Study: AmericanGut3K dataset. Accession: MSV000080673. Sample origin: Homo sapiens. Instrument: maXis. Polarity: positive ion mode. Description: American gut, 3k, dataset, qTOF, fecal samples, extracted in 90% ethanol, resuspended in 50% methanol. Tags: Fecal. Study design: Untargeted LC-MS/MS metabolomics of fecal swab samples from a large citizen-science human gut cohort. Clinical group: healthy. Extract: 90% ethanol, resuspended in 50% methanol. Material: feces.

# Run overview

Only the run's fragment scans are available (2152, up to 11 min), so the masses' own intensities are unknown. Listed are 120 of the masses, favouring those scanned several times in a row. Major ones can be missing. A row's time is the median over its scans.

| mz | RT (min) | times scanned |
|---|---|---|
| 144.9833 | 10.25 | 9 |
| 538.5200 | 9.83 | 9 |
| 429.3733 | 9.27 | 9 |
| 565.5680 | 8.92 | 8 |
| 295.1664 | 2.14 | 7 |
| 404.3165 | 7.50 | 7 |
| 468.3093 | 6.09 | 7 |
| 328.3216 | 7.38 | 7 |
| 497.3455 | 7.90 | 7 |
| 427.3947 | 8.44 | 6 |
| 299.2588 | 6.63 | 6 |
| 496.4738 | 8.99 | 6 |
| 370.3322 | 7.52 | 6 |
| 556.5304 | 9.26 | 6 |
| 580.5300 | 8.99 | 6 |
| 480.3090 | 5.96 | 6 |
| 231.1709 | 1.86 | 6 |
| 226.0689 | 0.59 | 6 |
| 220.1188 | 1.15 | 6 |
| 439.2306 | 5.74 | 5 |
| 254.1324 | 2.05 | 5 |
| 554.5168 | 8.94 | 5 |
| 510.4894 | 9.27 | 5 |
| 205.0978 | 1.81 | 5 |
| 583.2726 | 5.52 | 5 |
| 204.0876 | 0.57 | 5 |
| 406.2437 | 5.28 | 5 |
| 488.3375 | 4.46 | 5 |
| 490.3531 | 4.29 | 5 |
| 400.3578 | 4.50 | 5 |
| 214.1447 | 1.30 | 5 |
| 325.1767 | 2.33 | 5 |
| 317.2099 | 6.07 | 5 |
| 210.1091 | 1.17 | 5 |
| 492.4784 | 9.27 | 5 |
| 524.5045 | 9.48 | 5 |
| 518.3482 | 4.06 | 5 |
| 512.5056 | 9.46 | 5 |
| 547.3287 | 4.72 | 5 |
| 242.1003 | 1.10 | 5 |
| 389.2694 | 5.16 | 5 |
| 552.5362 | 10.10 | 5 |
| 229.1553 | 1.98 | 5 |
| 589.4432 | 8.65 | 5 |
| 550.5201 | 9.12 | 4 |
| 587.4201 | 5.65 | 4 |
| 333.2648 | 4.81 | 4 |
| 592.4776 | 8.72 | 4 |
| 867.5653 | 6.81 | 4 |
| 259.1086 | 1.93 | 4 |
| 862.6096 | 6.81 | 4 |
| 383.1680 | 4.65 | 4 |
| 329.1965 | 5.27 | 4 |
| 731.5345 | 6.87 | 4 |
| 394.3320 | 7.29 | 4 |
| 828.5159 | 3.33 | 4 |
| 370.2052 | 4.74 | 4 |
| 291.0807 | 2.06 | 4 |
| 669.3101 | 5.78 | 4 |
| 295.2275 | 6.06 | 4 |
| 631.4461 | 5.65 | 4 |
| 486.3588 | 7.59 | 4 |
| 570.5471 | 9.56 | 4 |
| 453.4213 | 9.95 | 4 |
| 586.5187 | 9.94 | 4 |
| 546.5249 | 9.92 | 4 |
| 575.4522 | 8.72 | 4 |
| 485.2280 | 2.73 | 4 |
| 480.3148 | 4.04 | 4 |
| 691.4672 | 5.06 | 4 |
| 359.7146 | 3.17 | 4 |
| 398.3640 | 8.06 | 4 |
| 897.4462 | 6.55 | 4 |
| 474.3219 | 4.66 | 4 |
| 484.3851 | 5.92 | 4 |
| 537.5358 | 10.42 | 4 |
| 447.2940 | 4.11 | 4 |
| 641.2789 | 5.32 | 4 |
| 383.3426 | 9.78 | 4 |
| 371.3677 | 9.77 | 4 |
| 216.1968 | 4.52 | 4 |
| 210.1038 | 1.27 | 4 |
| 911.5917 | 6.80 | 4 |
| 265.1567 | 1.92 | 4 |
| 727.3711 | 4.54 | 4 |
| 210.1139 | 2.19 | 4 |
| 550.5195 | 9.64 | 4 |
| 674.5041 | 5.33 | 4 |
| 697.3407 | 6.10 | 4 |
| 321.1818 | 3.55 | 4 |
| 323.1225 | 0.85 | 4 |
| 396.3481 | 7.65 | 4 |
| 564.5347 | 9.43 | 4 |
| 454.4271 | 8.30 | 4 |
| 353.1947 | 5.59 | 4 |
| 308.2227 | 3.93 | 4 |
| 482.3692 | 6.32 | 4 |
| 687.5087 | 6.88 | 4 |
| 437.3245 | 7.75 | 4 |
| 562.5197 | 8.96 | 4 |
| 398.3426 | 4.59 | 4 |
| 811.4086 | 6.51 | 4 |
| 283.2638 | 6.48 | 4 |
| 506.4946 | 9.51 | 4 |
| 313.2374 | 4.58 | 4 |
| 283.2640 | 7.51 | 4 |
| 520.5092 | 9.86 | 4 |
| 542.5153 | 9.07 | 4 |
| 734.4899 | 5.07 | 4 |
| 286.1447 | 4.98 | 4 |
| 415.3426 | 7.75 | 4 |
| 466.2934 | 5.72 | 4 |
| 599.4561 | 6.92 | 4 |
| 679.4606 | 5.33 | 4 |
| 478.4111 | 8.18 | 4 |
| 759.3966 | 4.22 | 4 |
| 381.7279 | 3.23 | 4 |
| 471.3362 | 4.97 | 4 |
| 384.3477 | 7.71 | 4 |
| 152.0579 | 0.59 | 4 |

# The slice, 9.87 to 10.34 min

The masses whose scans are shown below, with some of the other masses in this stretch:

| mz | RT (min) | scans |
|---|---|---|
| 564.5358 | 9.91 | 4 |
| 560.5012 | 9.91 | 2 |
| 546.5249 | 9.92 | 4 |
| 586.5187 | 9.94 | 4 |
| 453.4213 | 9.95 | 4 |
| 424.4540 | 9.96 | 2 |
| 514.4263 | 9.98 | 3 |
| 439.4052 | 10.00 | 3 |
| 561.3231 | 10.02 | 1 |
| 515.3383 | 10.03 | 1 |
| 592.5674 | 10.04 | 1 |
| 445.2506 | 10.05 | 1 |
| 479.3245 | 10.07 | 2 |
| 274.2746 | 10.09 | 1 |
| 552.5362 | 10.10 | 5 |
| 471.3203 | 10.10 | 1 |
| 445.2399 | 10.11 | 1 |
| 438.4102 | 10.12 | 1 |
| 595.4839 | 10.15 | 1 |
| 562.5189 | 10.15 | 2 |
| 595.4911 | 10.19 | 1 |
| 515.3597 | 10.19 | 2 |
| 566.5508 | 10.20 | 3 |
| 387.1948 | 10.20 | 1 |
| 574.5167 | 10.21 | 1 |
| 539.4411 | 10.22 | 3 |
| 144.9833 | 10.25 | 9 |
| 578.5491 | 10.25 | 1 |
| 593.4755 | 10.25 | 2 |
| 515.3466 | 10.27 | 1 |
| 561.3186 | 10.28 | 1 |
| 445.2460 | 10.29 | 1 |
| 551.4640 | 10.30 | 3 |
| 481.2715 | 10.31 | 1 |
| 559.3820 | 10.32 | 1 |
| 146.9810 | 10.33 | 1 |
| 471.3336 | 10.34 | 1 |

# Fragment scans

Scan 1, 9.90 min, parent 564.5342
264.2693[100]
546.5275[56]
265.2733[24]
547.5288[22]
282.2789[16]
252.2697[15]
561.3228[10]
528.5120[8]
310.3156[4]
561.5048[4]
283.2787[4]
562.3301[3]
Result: Cer 18:1;O2/18:1, C36H69NO3, [M+H]+; ceramide by its class-specific fragments.
Peak assignments:
- 546.5275 C36H68NO2+ (H2O lost)
- 264.2693 C18H34N+
- 252.2697 C17H34N+

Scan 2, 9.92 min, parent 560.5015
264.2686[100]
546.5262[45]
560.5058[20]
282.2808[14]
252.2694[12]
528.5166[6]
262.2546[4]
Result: Tentatively the lipid Cer 34:1;O2 (C34H67NO3, [M+Na]+). This ion alone may not settle the call. Confidence 0.56.
Peak assignments:
- 560.5058 precursor
- 282.2808 C18H36NO+
- 264.2686 C18H34N+
- 252.2694 C17H34N+

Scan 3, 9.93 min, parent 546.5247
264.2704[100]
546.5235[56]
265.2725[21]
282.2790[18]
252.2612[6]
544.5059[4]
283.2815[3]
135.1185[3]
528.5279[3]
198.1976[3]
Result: Comes out with scan 1, and the two masses fit one molecule, C36H69NO3, as [M+H]+ there and [M+H-H2O]+ here. That would make the ion C36H68NO2+.
Peak assignments:
- 546.5235 precursor
- 282.2790 C18H36NO+
- 264.2704 C18H34N+

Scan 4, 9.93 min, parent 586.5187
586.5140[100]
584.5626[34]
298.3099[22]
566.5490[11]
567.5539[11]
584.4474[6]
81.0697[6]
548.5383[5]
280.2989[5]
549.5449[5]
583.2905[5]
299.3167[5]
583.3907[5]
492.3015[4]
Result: Elutes with scan 1, and the two masses fit one molecule, C36H69NO3, as [M+H]+ there and [M+Na]+ here. From this scan alone: By mass alone: 81.0697 C6H9+. No formula scored well. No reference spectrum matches.

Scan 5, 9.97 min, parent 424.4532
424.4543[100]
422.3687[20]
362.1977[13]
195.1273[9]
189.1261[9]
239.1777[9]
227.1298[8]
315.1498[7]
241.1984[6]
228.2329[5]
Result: Best ion formula, uncertain: C28H58NO+. A better scan would help confirm this.

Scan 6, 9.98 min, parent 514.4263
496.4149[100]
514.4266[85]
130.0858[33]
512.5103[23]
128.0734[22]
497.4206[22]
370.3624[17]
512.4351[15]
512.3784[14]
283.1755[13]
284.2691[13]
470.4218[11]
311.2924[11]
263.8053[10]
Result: Best ion formula, uncertain: C33H56NO3+.

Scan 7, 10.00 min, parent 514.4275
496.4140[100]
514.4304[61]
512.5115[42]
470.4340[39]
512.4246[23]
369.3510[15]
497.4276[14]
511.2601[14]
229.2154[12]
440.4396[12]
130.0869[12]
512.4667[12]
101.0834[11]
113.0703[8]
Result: Best ion formula, uncertain: C33H56NO3+. A better scan would help confirm this.

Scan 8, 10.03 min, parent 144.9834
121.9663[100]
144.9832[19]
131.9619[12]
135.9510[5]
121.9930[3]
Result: The ion is C5H2N2NaS+. A better scan would help confirm this. Some main peaks are unassigned, so the spectrum may be mixed.

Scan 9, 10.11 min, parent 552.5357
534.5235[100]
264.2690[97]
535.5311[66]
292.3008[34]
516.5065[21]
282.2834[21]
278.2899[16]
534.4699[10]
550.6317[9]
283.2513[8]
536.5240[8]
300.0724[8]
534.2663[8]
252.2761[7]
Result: The ion is C35H70NO3+. A better scan would help confirm this.

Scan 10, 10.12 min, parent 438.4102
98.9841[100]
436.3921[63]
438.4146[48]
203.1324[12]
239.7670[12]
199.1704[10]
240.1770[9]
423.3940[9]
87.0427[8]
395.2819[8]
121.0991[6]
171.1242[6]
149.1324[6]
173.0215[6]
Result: By mass alone: 171.1242 C7H15N4O+, 149.1324 C11H17+. No formula scored well. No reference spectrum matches.

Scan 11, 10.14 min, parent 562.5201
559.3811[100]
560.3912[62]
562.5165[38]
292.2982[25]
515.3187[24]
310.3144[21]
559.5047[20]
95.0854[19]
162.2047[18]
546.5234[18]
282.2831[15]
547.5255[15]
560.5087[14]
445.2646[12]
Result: Best ion formula, uncertain: C36H68NO3+. A better scan would help confirm this.

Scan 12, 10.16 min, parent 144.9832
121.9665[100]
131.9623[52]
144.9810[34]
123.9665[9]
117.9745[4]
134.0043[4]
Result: The ion is C5H2N2NaS+. A better scan would help confirm this. Some main peaks are unassigned, so the spectrum may be mixed.

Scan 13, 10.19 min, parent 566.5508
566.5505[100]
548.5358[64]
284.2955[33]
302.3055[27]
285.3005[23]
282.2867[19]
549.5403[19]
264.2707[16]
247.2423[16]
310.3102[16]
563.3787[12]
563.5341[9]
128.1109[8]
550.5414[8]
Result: The ion is C36H72NO3+.

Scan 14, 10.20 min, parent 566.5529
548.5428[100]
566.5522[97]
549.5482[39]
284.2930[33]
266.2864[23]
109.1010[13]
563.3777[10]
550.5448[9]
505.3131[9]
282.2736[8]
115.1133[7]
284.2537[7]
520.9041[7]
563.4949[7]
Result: Likely formula C36H71NO3 ([M+H]+, ion C36H72NO3+). Confidence 0.84. Class: Sphingolipids.
Peak assignments:
- 566.5522 precursor
- 548.5428 C36H70NO2+ (H2O lost)
- 266.2864 C18H36N+
- 109.1010 C8H13+

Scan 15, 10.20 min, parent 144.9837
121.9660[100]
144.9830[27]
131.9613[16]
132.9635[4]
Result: Reads as chromium adduct ion (CrC2H7NO3+). Confidence 0.86.

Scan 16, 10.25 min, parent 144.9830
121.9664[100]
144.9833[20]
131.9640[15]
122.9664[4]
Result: Likely inorganic or metal-containing ion. Confidence 0.80.

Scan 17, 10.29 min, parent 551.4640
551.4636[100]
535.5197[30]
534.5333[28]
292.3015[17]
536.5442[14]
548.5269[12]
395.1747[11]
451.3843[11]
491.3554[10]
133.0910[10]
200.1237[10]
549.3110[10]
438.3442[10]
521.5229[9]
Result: No formula scored well. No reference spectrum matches.

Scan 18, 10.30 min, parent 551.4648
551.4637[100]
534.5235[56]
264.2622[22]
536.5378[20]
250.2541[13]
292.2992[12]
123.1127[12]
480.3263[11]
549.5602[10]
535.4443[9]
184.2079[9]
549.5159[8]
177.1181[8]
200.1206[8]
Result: No formula scored well. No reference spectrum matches.

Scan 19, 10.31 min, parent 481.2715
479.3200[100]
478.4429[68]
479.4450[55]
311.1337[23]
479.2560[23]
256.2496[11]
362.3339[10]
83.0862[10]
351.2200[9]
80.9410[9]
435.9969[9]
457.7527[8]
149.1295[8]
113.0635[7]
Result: By mass alone: 149.1295 C6H17N2O2+, 83.0862 C6H11+. No formula scored well. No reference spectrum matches.

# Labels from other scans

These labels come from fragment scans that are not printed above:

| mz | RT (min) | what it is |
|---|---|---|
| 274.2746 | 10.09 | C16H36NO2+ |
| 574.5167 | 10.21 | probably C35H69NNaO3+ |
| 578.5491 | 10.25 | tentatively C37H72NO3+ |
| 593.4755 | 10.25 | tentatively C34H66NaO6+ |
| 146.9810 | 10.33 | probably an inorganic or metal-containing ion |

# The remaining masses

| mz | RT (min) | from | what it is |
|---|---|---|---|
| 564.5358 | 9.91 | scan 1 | Cer 18:1;O2/18:1, C36H69NO3 [M+H]+ |
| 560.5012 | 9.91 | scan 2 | tentatively Cer 34:1;O2, C34H67NO3 [M+Na]+ |
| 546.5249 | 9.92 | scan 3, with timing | probably [M+H-H2O]+ of the molecule that gives 564.5358 (Cer 18:1;O2/18:1) |
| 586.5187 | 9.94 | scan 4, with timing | probably [M+Na]+ of the molecule that gives 564.5358 (Cer 18:1;O2/18:1) |
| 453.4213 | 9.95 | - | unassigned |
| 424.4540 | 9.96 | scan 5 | tentatively C28H58NO+ |
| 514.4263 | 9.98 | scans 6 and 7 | tentatively C33H56NO3+ |
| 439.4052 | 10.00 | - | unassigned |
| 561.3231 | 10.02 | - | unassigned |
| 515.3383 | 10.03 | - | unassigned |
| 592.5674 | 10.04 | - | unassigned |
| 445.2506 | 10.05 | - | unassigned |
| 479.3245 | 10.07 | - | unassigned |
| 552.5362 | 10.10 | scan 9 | probably C35H70NO3+ |
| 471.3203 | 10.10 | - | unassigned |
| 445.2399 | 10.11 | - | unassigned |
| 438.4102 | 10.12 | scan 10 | unassigned |
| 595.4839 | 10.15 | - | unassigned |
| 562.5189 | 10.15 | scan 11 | tentatively C36H68NO3+ |
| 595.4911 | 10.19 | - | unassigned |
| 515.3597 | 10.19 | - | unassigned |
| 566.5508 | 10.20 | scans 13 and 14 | probably C36H71NO3 [M+H]+ |
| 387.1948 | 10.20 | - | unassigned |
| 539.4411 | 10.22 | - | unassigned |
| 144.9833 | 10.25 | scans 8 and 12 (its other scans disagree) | probably C5H2N2NaS+ (the spectrum may be mixed) |
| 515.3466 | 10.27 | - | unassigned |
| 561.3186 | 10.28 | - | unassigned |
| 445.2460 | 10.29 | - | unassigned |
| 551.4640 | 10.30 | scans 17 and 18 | unassigned |
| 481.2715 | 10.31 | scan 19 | unassigned |
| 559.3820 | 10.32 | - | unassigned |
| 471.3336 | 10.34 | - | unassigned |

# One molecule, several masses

- At 9.91 min, 3 masses probably come from one molecule, Cer 18:1;O2/18:1 (C36H69NO3): 564.5358 [M+H]+, 586.5187 [M+Na]+ and 546.5249 [M+H-H2O]+.